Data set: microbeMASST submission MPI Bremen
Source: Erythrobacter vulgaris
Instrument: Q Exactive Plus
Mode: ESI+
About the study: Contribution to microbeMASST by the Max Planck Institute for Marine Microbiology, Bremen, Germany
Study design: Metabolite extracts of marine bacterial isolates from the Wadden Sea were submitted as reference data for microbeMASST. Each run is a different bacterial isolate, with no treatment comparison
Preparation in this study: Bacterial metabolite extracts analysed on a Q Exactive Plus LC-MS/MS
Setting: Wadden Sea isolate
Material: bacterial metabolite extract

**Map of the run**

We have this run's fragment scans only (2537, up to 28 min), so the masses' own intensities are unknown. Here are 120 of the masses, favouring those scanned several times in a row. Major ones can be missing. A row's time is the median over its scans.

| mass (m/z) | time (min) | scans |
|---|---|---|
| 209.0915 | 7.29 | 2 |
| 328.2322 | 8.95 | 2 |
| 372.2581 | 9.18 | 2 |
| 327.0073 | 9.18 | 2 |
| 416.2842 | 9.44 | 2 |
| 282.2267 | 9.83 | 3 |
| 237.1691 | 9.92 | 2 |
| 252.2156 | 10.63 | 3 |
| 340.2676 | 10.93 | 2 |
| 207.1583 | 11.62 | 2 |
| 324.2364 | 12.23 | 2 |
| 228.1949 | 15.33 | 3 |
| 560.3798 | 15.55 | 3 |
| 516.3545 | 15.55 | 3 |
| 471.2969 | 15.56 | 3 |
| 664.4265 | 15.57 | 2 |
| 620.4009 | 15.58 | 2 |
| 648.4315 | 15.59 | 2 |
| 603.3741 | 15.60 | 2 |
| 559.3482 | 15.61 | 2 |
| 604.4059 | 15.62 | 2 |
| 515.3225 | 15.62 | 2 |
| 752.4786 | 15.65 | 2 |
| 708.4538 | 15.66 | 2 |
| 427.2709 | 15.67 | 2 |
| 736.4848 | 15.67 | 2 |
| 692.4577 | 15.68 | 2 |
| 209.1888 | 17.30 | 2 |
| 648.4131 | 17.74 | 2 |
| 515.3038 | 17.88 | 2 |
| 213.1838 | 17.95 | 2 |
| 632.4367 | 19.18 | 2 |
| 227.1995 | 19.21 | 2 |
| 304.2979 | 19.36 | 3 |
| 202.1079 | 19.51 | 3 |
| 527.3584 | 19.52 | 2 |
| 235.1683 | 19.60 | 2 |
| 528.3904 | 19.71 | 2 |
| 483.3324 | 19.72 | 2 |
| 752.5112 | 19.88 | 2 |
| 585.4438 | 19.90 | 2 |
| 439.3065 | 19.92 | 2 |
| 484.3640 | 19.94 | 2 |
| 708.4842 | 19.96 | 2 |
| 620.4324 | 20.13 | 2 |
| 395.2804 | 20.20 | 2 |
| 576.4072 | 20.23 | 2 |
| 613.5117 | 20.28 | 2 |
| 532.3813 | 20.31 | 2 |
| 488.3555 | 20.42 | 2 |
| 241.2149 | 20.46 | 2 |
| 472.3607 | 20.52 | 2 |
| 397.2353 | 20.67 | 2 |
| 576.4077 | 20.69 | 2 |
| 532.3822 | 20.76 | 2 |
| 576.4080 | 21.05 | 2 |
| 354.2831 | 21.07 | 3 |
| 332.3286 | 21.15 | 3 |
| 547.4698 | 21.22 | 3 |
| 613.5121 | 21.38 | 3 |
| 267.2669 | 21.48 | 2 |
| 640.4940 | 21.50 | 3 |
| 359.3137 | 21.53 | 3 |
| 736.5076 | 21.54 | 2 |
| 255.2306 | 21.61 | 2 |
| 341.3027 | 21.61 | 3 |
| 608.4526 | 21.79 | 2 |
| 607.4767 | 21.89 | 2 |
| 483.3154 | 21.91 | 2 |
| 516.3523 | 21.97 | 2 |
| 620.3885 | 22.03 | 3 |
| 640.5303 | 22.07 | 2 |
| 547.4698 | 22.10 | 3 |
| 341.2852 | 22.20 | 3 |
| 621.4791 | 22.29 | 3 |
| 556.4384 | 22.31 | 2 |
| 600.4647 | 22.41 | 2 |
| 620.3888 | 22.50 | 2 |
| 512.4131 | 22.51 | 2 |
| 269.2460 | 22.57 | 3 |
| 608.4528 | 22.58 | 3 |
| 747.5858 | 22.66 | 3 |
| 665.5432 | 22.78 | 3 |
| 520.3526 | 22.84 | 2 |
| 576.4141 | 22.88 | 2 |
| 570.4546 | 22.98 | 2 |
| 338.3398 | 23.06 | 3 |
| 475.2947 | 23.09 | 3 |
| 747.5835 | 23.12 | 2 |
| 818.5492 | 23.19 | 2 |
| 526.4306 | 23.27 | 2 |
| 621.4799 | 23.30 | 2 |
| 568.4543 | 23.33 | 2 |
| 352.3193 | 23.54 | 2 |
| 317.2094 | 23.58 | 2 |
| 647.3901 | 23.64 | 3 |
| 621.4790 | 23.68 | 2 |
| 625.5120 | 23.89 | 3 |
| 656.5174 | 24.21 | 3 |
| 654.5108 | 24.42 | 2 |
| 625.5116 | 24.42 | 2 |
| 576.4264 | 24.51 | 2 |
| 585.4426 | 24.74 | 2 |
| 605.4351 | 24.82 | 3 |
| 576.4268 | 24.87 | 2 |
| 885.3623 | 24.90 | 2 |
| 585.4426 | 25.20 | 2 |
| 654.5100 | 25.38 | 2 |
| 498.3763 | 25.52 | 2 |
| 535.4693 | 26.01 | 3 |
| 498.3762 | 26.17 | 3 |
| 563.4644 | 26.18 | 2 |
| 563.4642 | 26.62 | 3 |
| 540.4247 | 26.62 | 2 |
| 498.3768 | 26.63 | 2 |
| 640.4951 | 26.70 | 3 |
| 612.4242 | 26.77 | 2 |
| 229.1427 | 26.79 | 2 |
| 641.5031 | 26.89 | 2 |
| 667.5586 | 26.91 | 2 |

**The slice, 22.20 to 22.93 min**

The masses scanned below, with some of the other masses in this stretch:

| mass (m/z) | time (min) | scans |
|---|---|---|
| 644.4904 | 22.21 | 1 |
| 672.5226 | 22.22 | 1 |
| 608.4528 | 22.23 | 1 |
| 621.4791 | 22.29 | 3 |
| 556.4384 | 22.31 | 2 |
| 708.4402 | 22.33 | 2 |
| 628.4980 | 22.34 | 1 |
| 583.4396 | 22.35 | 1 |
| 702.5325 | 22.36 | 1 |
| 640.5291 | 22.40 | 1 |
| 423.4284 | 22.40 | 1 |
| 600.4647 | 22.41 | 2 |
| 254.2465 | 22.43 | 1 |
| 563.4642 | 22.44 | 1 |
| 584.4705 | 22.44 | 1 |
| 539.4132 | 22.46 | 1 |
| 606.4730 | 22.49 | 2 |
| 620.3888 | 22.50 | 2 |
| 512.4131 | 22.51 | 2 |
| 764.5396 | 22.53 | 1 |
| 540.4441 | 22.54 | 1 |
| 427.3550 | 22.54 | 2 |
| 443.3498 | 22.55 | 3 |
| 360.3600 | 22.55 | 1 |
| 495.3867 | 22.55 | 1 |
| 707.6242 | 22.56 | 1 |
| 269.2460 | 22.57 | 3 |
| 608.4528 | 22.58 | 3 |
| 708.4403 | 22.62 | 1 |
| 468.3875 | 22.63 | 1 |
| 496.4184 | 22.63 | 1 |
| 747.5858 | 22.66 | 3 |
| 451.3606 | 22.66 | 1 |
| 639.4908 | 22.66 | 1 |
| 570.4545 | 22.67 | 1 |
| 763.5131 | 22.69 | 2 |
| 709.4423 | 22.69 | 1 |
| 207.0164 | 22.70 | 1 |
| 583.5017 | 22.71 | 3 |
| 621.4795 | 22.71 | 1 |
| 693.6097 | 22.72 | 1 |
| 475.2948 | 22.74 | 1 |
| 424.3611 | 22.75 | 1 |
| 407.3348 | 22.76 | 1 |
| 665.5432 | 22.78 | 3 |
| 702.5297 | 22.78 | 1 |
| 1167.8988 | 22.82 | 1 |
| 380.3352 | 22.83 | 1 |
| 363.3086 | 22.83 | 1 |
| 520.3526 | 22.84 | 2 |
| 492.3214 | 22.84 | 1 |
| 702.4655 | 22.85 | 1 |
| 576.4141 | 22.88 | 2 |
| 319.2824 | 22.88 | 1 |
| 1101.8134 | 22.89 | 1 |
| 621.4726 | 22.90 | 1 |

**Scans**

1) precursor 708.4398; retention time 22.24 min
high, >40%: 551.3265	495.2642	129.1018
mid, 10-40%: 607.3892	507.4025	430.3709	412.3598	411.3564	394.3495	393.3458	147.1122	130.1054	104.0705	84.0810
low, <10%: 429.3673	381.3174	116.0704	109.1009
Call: Low-mass fragments fit 147.1122 C6H15N2O2+, 129.1018 C6H13N2O+, 116.0704 C5H10NO2+, 109.1009 C8H13+, 104.0705 C4H10NO2+, 84.0810 C5H10N+.

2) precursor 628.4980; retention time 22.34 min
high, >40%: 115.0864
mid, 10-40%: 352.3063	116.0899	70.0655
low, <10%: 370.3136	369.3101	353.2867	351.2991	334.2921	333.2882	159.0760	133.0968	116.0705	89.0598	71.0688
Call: Ion formula C32H70NO10+; adduct and structure open. A better scan would help confirm this. Much of the strong signal is not assigned to this ion.

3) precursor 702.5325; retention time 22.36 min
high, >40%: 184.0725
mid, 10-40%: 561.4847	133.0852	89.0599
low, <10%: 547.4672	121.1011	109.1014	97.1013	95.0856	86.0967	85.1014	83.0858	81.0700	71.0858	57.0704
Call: Low-mass fragments fit 89.0599 C4H9O2+, 85.1014 C6H13+, 81.0700 C6H9+, 71.0858 C5H11+, 57.0704 C4H9+.

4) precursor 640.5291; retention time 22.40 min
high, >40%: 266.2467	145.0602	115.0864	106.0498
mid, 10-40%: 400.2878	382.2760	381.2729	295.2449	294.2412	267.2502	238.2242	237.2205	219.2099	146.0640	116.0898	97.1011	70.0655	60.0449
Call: C37H71N2O6+; most likely C37H70N2O6 as [M+H]+. No structure assigned. What was isolated is the M+1 isotope of that ion.

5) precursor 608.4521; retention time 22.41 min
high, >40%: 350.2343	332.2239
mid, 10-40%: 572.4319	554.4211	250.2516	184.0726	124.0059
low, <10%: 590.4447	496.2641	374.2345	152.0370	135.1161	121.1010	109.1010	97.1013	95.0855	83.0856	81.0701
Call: [M+H]+ of C32H65NO7S; a weak lead is RIF-1, CC(C)CCCCCCCCCCC(O)C(=O)NC(CS(=O)(=O)O)C(O)CC(O)CCCCCCCCCC(C)C or something close to it.
Annotated peaks: 81.0701 C6H9+; 83.0856 C6H11+; 95.0855 C7H11+; 97.1013 C7H13+; 109.1010 C8H13+; 121.1010 C9H13+; 124.0059 C2H6NO3S+; 135.1161 C10H15+; 152.0370 C4H10NO3S+; 250.2516 C17H32N+; 332.2239 C17H34NO3S+; 350.2343 C17H36NO4S+; 554.4211 C32H60NO4S+ (loss of 3 H2O); 572.4319 C32H62NO5S+ (loss of 2 H2O); 590.4447 C32H64NO6S+ (loss of H2O)
Possible structures for C32H65NO7S [M+H]+ (probability): RIF-1, CC(C)CCCCCCCCCCC(O)C(=O)NC(CS(=O)(=O)O)C(O)CC(O)CCCCCCCCCC(C)C (24%); other (76%)

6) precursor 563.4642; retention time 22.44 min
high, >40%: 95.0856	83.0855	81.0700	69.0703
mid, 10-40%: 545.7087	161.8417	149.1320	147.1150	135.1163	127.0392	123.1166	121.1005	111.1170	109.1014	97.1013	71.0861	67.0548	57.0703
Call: Tentative composition C35H63O5+.
Annotated peaks: 57.0703 C4H9+; 67.0548 C5H7+; 69.0703 C5H9+; 71.0861 C5H11+; 81.0700 C6H9+; 83.0855 C6H11+; 95.0856 C7H11+; 97.1013 C7H13+; 109.1014 C8H13+; 111.1170 C8H15+; 121.1005 C9H13+; 123.1166 C9H15+; 127.0392 C6H7O3+; 135.1163 C10H15+; 149.1320 C11H17+

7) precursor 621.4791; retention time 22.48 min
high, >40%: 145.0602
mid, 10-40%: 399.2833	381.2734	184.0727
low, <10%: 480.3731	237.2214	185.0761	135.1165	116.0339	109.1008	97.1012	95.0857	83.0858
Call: Tentative composition C36H65N2O6+. This ion alone may not settle the call.
Annotated peaks: 145.0602 C5H9N2O3+; 381.2734 C21H37N2O4+; 399.2833 C21H39N2O5+

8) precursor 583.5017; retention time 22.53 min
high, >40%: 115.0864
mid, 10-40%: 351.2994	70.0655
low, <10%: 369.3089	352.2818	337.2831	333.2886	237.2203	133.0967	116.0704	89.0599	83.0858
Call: [M+H]+ of C34H66N2O5; a weak lead is CCCCCCCCCCCCCCC(=O)OC(CCCCCC)CCCCCCC(=O)NC(CCCN)C(=O)O or something close to it. Class: Carboxylic acids and derivatives.
Annotated peaks: 70.0655 C4H8N+; 115.0864 C5H11N2O+; 116.0704 C5H10NO2+; 133.0967 C5H13N2O2+; 337.2831 C20H37N2O2+; 351.2994 C21H39N2O2+
Possible structures for C34H66N2O5 [M+H]+ (probability): CCCCCCCCCCCCCCC(=O)OC(CCCCCC)CCCCCCC(=O)NC(CCCN)C(=O)O (15%); CCCCCCCCCCCC(CC(=O)NC(CCCN)C(=O)O)OC(=O)CCCCCCCCCCCC(C)C (in silico) (5%); other (80%)

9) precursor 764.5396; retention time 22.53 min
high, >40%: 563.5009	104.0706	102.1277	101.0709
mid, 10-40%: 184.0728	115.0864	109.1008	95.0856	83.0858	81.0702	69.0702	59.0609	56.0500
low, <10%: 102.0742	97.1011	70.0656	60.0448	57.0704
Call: Low-mass fragments fit 115.0864 C5H11N2O+, 109.1008 C8H13+, 104.0706 C4H10NO2+, 102.1277 C6H16N+, 101.0709 C4H9N2O+, 97.1011 C7H13+, 95.0856 C7H11+, 83.0858 C6H11+, 81.0702 C6H9+, 70.0656 C4H8N+, 69.0702 C5H9+, 60.0448 C2H6NO+, 59.0609 C2H7N2+, 57.0704 C4H9+, 56.0500 C3H6N+.

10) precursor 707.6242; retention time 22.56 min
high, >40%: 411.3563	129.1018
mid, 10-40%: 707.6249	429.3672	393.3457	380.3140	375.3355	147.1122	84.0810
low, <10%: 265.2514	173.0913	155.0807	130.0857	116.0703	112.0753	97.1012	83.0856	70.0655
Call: Tentative composition C43H83N2O5+.
Annotated peaks: 84.0810 C5H10N+; 116.0703 C5H10NO2+; 129.1018 C6H13N2O+; 147.1122 C6H15N2O2+; 155.0807 C7H11N2O2+; 173.0913 C7H13N2O3+; 375.3355 C24H43N2O+; 380.3140 C23H42NO3+; 393.3457 C24H45N2O2+; 411.3563 C24H47N2O3+; 429.3672 C24H49N2O4+; 707.6249 C43H83N2O5+ precursor

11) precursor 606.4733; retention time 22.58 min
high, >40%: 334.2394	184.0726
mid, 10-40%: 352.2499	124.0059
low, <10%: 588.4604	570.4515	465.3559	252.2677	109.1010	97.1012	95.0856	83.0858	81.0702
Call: Tentative formulas, best first: C33H68NO6S+, score 0.23. Low-mass fragments fit 109.1010 C8H13+, 95.0856 C7H11+, 81.0702 C6H9+.

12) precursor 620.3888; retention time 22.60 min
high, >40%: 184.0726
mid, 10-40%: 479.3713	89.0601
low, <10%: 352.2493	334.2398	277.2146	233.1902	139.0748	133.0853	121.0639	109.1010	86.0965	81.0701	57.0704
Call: Tentative composition C31H59NO9P+. Class: Glycerophospholipids.
Annotated peaks: 57.0704 C4H9+; 109.1010 C8H13+; 184.0726 C5H15NO4P+; 479.3713 C29H51O5+

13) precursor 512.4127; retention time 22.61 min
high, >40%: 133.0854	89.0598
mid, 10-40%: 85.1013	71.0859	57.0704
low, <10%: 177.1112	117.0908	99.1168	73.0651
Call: [M+NH4]+ of C26H54O8; a weak lead is Dodecylheptaglycol, CCCCCCCCCCCCOCCOCCOCCOCCOCCOCCOCCO or something close to it.
Annotated peaks: 57.0704 C4H9+; 71.0859 C5H11+; 73.0651 C4H9O+; 85.1013 C6H13+; 89.0598 C4H9O2+; 133.0854 C6H13O3+; 177.1112 C8H17O4+

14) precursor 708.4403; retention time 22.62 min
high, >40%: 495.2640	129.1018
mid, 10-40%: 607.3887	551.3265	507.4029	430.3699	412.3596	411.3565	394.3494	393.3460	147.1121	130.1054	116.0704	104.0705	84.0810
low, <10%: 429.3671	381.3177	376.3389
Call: Low-mass fragments fit 147.1121 C6H15N2O2+, 129.1018 C6H13N2O+, 116.0704 C5H10NO2+, 104.0705 C4H10NO2+, 84.0810 C5H10N+.

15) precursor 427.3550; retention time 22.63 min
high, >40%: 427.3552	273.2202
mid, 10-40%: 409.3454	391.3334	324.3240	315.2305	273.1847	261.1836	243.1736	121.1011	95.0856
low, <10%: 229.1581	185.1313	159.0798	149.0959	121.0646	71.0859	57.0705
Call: Ion formula C29H47O2+; adduct and structure open.
Annotated peaks: 57.0705 C4H9+; 71.0859 C5H11+; 95.0856 C7H11+; 121.0646 C8H9O+; 121.1011 C9H13+; 149.0959 C10H13O+; 159.0798 C11H11O+; 185.1313 C14H17+; 229.1581 C16H21O+; 243.1736 C17H23O+; 261.1836 C17H25O2+; 273.1847 C18H25O2+; 273.2202 C19H29O+; 315.2305 C21H31O2+; 409.3454 C29H45O+ (loss of H2O); 427.3552 C29H47O2+ precursor

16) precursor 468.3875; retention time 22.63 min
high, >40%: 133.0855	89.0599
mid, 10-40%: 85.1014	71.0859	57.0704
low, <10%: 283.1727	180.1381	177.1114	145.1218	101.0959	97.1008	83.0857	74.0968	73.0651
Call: [M+NH4]+ of C24H50O7; a weak lead is Hexaethylene glycol monododecyl ether, CCCCCCCCCCCCOCCOCCOCCOCCOCCOCCO or something close to it. Class: Organooxygen compounds.
Annotated peaks: 57.0704 C4H9+; 71.0859 C5H11+; 85.1014 C6H13+; 101.0959 C6H13O+; 145.1218 C8H17O2+

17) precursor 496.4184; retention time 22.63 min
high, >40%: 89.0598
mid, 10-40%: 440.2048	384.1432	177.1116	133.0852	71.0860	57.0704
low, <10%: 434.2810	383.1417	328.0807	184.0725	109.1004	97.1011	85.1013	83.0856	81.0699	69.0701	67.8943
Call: [M+NH4]+ of C26H54O7; a weak lead is 3,6,9,12,15,18-Hexaoxadotriacontan-1-ol, CCCCCCCCCCCCCCOCCOCCOCCOCCOCCOCCO or something close to it. Class: Organooxygen compounds.
Annotated peaks: 57.0704 C4H9+; 69.0701 C5H9+; 71.0860 C5H11+; 81.0699 C6H9+; 83.0856 C6H11+; 85.1013 C6H13+; 97.1011 C7H13+; 109.1004 C8H13+
Possible structures for C26H54O7 [M+NH4]+ (probability): 3,6,9,12,15,18-Hexaoxadotriacontan-1-ol, CCCCCCCCCCCCCCOCCOCCOCCOCCOCCOCCO (33%); other (67%)

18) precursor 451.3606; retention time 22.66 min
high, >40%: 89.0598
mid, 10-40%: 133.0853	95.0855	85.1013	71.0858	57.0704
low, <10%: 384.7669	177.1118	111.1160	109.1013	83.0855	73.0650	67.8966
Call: Elutes with scan 16, and the two masses fit one molecule, C24H50O7, as [M+NH4]+ there and [M+H]+ here. [M+H]+ of C24H50O7; a weak lead is Hexaethylene glycol monododecyl ether, CCCCCCCCCCCCOCCOCCOCCOCCOCCOCCO or something close to it.
Annotated peaks: 57.0704 C4H9+; 71.0858 C5H11+; 73.0650 C4H9O+; 85.1013 C6H13+; 95.0855 C7H11+

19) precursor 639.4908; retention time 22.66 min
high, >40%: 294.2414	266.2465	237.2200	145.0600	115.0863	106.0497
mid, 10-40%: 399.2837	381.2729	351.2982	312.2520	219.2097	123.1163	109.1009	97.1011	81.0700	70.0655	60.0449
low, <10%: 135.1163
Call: C36H67N2O7+; most likely C36H66N2O7 as [M+H]+. No structure assigned.
Annotated peaks: 60.0449 C2H6NO+; 70.0655 C4H8N+; 81.0700 C6H9+; 97.1011 C7H13+; 106.0497 C3H8NO3+; 109.1009 C8H13+; 115.0863 C5H11N2O+; 123.1163 C9H15+; 135.1163 C10H15+; 145.0600 C5H9N2O3+; 219.2097 C16H27+; 237.2200 C16H29O+; 266.2465 C17H32NO+; 294.2414 C18H32NO2+; 312.2520 C18H34NO3+; 381.2729 C21H37N2O4+; 399.2837 C21H39N2O5+

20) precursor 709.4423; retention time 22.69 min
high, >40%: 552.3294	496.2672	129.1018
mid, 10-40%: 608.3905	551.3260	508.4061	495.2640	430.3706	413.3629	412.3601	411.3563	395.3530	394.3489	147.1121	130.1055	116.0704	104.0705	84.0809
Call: Low-mass fragments fit 147.1121 C6H15N2O2+, 129.1018 C6H13N2O+, 116.0704 C5H10NO2+, 104.0705 C4H10NO2+, 84.0809 C5H10N+.

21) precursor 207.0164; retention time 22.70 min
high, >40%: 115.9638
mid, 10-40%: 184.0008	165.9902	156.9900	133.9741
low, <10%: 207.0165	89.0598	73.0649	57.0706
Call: Likely inorganic or metal-containing ion.

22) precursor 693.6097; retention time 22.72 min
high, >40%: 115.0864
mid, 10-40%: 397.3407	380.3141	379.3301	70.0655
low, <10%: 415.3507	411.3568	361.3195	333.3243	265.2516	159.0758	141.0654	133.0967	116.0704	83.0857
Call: C42H81N2O5+; most likely C42H80N2O5 as [M+H]+. No structure assigned. Class: Carboxylic acids and derivatives.
Annotated peaks: 70.0655 C4H8N+; 115.0864 C5H11N2O+; 116.0704 C5H10NO2+; 133.0967 C5H13N2O2+; 361.3195 C23H41N2O+; 379.3301 C23H43N2O2+; 380.3141 C23H42NO3+; 397.3407 C23H45N2O3+
Possible structures for C42H80N2O5 [M+H]+ (probability): CCCCCCCCCCCCCCCC(CC(=O)NC(CCCN)C(=O)O)OC(=O)CCCCCCCCCC1CC1CCCCCC (24%); CCCCCCCCCC=CCCCCCCCC(=O)OC(CCCCCCCCC)CCCCCCCC(=O)NC(CCCN)C(=O)O (3%); CCCCCCCCC=CCCCCCCCCC(=O)OC(CCCCCCCCCCCCCCC)CC(=O)NC(CCCN)C(=O)O (in silico) (3%); other (70%)

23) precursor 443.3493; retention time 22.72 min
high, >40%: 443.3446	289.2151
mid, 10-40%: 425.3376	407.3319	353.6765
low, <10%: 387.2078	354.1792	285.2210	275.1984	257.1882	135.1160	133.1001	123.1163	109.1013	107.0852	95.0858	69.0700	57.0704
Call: Low-mass fragments fit 135.1160 C10H15+, 123.1163 C9H15+, 109.1013 C8H13+, 107.0852 C8H11+, 95.0858 C7H11+, 69.0700 C5H9+, 57.0704 C4H9+.

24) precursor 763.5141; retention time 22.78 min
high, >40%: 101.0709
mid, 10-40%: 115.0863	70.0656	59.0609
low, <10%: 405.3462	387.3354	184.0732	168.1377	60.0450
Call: Low-mass fragments fit 115.0863 C5H11N2O+, 101.0709 C4H9N2O+, 70.0656 C4H8N+, 60.0450 C2H6NO+, 59.0609 C2H7N2+.

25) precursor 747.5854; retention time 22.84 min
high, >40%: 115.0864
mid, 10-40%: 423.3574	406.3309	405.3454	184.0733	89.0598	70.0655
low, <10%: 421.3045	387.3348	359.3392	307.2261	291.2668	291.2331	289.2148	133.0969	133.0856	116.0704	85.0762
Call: Tentative composition C44H79N2O7+.
Annotated peaks: 70.0655 C4H8N+; 85.0762 C4H9N2+; 115.0864 C5H11N2O+; 116.0704 C5H10NO2+; 133.0969 C5H13N2O2+; 289.2148 C19H29O2+; 291.2668 C20H35O+; 307.2261 C19H31O3+; 387.3348 C25H43N2O+; 405.3454 C25H45N2O2+; 406.3309 C25H44NO3+; 421.3045 C24H41N2O4+; 423.3574 C25H47N2O3+

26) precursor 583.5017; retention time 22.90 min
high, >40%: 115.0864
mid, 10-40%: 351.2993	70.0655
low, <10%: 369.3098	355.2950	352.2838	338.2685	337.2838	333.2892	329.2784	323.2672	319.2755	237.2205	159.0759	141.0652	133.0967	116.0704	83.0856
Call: [M+H]+ of C34H66N2O5; a weak lead is CCCCCCCCCCCCCCC(=O)OC(CCCCCC)CCCCCCC(=O)NC(CCCN)C(=O)O or something close to it.
Annotated peaks: 70.0655 C4H8N+; 115.0864 C5H11N2O+; 116.0704 C5H10NO2+; 133.0967 C5H13N2O2+; 337.2838 C20H37N2O2+; 351.2993 C21H39N2O2+; 352.2838 C21H38NO3+; 369.3098 C21H41N2O3+
Possible structures for C34H66N2O5 [M+H]+ (probability): CCCCCCCCCCCCCCC(=O)OC(CCCCCC)CCCCCCC(=O)NC(CCCN)C(=O)O (15%); CCCCCCCCCCCC(CC(=O)NC(CCCN)C(=O)O)OC(=O)CCCCCCCCCCCC(C)C (in silico) (5%); other (80%)

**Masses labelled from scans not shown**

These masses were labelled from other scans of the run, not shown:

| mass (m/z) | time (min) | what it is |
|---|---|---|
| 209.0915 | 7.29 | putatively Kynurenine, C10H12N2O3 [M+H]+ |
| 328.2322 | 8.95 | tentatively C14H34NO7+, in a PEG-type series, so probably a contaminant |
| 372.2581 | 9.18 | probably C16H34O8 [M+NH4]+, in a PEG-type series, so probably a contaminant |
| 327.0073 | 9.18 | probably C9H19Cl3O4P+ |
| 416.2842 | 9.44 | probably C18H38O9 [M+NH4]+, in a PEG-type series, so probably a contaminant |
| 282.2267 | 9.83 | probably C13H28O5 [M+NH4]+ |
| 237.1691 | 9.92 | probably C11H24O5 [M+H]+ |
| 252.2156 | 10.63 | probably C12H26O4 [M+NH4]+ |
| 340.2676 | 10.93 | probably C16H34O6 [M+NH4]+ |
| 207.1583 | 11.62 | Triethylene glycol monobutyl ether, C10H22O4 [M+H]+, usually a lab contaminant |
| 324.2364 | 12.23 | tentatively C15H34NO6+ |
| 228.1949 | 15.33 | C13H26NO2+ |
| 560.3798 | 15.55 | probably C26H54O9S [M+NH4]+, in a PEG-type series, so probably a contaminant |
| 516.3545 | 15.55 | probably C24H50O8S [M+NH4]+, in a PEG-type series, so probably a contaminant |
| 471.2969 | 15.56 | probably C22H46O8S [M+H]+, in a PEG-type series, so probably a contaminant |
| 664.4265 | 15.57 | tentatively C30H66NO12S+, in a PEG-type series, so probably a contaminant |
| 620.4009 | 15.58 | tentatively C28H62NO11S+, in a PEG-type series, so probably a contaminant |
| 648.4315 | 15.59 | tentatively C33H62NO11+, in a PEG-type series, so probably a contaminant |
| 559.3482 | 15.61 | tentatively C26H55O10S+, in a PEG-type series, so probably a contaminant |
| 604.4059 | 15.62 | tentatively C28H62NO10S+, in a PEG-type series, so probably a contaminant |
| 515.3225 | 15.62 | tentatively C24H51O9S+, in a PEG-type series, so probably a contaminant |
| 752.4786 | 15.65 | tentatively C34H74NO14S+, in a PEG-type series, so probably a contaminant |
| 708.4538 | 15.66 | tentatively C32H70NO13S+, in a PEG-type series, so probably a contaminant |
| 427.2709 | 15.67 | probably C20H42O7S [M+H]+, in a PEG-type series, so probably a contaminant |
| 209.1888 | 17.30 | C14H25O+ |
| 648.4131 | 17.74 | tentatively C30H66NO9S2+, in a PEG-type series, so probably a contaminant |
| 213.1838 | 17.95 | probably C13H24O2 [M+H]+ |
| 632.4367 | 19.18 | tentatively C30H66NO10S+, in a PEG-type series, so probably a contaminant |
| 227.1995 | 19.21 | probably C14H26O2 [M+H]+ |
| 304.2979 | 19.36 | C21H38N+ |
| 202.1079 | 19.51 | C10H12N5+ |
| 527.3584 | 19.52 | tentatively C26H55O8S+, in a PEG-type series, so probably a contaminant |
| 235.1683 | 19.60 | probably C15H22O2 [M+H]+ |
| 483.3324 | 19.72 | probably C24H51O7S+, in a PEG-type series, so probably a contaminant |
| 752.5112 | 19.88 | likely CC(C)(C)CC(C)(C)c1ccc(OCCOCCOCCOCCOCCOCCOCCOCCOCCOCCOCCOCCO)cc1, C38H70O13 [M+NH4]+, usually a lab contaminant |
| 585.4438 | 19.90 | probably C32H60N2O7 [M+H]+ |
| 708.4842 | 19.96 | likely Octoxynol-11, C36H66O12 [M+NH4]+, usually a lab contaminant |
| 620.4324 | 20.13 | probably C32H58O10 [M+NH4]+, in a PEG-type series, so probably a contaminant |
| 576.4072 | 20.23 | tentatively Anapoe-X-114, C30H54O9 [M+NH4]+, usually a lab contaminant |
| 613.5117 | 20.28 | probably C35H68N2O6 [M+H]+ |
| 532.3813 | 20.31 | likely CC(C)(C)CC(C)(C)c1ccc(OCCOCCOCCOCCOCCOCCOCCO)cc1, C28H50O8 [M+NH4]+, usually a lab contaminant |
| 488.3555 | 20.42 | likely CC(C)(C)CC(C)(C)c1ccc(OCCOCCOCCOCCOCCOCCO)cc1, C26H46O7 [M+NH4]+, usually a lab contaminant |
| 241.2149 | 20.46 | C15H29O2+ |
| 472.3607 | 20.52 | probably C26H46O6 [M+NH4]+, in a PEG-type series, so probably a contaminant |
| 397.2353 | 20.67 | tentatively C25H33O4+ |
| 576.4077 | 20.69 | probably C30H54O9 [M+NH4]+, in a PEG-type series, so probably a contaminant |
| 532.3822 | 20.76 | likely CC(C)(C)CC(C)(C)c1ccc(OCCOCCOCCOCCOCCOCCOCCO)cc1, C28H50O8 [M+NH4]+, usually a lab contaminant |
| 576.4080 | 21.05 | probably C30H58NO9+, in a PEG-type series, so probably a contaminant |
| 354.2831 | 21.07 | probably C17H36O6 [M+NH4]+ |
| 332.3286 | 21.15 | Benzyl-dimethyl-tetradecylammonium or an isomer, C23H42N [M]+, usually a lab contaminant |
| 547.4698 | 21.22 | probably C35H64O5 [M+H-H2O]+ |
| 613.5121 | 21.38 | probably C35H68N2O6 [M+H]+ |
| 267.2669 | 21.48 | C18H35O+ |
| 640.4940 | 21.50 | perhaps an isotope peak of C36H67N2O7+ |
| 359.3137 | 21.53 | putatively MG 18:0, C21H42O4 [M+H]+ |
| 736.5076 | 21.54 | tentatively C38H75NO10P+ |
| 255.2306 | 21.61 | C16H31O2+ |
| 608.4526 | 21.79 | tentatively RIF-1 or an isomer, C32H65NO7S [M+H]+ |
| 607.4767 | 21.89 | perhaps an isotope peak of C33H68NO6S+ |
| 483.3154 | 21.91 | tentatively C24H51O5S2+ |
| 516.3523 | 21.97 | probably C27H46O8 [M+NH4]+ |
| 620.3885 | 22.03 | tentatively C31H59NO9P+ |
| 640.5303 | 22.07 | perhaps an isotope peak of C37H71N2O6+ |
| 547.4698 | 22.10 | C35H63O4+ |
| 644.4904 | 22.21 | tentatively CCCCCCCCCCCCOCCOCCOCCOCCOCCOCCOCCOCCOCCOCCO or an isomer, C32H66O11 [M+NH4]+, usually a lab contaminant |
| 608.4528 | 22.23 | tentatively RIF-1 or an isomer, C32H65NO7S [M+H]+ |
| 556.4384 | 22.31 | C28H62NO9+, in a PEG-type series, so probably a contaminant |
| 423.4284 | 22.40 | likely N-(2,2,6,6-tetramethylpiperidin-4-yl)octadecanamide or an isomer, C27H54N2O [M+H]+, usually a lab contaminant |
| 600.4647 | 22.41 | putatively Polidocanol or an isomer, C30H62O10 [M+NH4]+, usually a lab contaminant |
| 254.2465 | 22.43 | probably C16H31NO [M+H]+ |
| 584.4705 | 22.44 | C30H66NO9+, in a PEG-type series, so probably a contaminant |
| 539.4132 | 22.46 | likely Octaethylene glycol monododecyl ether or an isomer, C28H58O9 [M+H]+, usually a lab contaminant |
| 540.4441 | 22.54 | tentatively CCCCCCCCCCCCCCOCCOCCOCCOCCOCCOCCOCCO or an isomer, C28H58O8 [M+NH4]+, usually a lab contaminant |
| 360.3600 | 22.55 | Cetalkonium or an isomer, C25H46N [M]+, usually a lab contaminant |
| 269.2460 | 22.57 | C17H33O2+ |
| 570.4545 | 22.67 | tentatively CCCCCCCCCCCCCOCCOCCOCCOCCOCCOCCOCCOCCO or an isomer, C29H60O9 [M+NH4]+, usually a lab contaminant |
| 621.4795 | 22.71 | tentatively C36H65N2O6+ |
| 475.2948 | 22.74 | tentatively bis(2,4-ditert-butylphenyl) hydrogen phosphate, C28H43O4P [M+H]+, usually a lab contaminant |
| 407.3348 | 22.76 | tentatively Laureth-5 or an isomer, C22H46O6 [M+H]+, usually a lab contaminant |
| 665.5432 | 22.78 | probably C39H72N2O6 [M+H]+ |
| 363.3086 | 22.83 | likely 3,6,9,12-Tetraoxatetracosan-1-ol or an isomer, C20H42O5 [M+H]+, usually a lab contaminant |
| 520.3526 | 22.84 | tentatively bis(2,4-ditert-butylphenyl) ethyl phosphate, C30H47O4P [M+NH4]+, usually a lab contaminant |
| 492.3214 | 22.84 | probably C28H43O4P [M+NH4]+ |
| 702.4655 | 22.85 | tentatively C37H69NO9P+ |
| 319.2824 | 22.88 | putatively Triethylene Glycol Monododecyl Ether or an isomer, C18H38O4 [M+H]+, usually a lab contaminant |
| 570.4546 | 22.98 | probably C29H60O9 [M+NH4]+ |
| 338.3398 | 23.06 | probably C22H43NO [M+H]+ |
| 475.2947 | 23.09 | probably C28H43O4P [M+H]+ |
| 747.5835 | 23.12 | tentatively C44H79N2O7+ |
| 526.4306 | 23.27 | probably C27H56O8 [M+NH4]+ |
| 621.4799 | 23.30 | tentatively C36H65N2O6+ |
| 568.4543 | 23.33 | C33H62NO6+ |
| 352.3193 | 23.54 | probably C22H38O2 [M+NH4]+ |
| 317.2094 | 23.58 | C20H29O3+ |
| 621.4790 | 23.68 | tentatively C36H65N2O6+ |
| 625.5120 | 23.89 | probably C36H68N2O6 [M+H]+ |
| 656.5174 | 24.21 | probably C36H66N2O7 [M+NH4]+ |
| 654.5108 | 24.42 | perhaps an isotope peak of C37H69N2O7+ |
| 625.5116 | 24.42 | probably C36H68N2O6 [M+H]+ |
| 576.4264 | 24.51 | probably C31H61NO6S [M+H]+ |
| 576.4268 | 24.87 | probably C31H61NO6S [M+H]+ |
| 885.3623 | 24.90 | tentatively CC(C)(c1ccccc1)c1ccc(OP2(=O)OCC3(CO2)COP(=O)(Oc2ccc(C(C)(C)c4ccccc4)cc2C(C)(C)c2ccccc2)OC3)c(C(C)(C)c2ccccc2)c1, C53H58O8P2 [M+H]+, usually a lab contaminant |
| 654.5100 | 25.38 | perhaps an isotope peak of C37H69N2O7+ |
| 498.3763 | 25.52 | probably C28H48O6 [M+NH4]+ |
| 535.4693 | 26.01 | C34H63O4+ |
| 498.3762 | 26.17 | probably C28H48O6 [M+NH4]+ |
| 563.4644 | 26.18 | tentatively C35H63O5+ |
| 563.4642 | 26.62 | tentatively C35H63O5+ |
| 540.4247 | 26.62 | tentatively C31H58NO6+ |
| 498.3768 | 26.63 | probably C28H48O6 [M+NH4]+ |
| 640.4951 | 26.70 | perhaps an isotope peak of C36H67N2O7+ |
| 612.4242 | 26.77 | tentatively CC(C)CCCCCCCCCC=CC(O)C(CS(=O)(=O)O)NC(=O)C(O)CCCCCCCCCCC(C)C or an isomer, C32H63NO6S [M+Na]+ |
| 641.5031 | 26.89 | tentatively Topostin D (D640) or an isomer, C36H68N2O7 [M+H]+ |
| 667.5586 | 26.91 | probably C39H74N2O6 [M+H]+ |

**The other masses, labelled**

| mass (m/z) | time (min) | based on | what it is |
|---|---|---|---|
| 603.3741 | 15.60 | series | probably a PEG-type polymer or detergent, one of a series 44.026 Da apart in neutral mass |
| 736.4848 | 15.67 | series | probably a PEG-type polymer or detergent, one of a series 44.026 Da apart in neutral mass |
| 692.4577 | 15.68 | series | probably a PEG-type polymer or detergent, one of a series 44.026 Da apart in neutral mass |
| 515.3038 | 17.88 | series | probably a PEG-type polymer or detergent, one of a series 44.026 Da apart in neutral mass |
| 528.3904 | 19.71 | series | probably a PEG-type polymer or detergent, one of a series 44.026 Da apart in neutral mass |
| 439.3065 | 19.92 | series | probably a PEG-type polymer or detergent, one of a series 44.026 Da apart in neutral mass |
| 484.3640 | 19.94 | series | probably a PEG-type polymer or detergent, one of a series 44.026 Da apart in neutral mass |
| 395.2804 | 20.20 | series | probably a PEG-type polymer or detergent, one of a series 44.026 Da apart in neutral mass |
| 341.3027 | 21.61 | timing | probably [M+H-H2O]+ of the molecule that gives 359.3137 (putatively MG 18:0) |
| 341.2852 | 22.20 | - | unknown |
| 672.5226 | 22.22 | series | probably a PEG-type polymer or detergent, one of a series 44.026 Da apart in neutral mass |
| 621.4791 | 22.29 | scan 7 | tentatively C36H65N2O6+ |
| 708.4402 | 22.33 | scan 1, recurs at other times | unknown (perhaps background, or a peak's tail) |
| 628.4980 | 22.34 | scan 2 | probably C32H70NO10+ (the spectrum may be mixed), in a PEG-type series, so probably a contaminant |
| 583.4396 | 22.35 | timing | probably [M+H]+ of the molecule that gives 600.4647 (putatively Polidocanol or an isomer), usually a lab contaminant |
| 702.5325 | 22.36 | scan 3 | unknown |
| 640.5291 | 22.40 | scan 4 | perhaps an isotope peak of C37H71N2O6+ |
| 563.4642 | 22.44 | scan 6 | tentatively C35H63O5+ |
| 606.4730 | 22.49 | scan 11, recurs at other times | unknown (perhaps background, or a peak's tail) |
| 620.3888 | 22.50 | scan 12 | tentatively C31H59NO9P+ |
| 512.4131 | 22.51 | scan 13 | tentatively Dodecylheptaglycol or an isomer, C26H54O8 [M+NH4]+, usually a lab contaminant |
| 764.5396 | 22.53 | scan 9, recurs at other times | unknown (perhaps background, or a peak's tail) |
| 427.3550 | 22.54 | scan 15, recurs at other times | C29H47O2+ (perhaps background, or a peak's tail) |
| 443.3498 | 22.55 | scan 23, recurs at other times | unknown (perhaps background, or a peak's tail) |
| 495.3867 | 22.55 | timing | probably [M+H]+ of the molecule that gives 512.4131 (tentatively Dodecylheptaglycol or an isomer), usually a lab contaminant |
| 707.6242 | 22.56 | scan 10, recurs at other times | tentatively C43H83N2O5+ (perhaps background, or a peak's tail) |
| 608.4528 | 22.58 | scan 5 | tentatively RIF-1 or an isomer, C32H65NO7S [M+H]+ |
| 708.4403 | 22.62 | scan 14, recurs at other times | unknown (perhaps background, or a peak's tail) |
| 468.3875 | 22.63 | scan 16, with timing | probably [M+NH4]+ of the molecule that gives 451.3606 (tentatively Hexaethylene glycol monododecyl ether or an isomer), usually a lab contaminant |
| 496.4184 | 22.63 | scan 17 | tentatively 3,6,9,12,15,18-Hexaoxadotriacontan-1-ol or an isomer, C26H54O7 [M+NH4]+, usually a lab contaminant |
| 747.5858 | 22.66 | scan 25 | tentatively C44H79N2O7+ |
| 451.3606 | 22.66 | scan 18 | tentatively Hexaethylene glycol monododecyl ether or an isomer, C24H50O7 [M+H]+, usually a lab contaminant |
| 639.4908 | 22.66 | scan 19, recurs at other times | probably C36H66N2O7 [M+H]+ (perhaps background, or a peak's tail) |
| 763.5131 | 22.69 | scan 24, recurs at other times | unknown (perhaps background, or a peak's tail) |
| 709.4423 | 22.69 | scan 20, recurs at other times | unknown (perhaps background, or a peak's tail) |
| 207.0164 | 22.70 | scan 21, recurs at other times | probably an inorganic or metal-containing ion (perhaps background, or a peak's tail) |
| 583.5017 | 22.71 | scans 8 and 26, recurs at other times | tentatively CCCCCCCCCCCCCCC(=O)OC(CCCCCC)CCCCCCC(=O)NC(CCCN)C(=O)O or an isomer, C34H66N2O5 [M+H]+ (perhaps background, or a peak's tail) |
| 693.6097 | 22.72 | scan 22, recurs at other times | probably C42H80N2O5 [M+H]+ (perhaps background, or a peak's tail) |
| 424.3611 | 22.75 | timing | probably [M+NH4]+ of the molecule that gives 407.3348 (tentatively Laureth-5 or an isomer), usually a lab contaminant |
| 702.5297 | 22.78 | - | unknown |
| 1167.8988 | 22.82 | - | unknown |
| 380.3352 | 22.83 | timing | probably [M+NH4]+ of the molecule that gives 363.3086 (likely 3,6,9,12-Tetraoxatetracosan-1-ol or an isomer), usually a lab contaminant |
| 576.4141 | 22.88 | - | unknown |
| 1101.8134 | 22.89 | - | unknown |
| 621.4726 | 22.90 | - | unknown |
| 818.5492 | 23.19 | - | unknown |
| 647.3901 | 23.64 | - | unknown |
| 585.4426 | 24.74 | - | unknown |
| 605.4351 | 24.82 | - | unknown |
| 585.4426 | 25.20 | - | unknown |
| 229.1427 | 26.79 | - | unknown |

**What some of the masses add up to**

- At 21.53 min, 2 masses probably come from one molecule, putatively MG 18:0 (C21H42O4): 359.3137 [M+H]+ and 341.3027 [M+H-H2O]+.
- At 22.41 min, 2 masses probably come from one molecule, putatively Polidocanol or an isomer (C30H62O10), usually a lab contaminant: 600.4647 [M+NH4]+ and 583.4396 [M+H]+.
- At 22.51 min, 2 masses probably come from one molecule, tentatively Dodecylheptaglycol or an isomer (C26H54O8), usually a lab contaminant: 512.4131 [M+NH4]+ and 495.3867 [M+H]+.
- At 22.66 min, 2 masses probably come from one molecule, tentatively Hexaethylene glycol monododecyl ether or an isomer (C24H50O7), usually a lab contaminant: 451.3606 [M+H]+ and 468.3875 [M+NH4]+.
- At 22.76 min, 2 masses probably come from one molecule, tentatively Laureth-5 or an isomer (C22H46O6), usually a lab contaminant: 407.3348 [M+H]+ and 424.3611 [M+NH4]+.
- At 22.83 min, 2 masses probably come from one molecule, likely 3,6,9,12-Tetraoxatetracosan-1-ol or an isomer (C20H42O5), usually a lab contaminant: 363.3086 [M+H]+ and 380.3352 [M+NH4]+.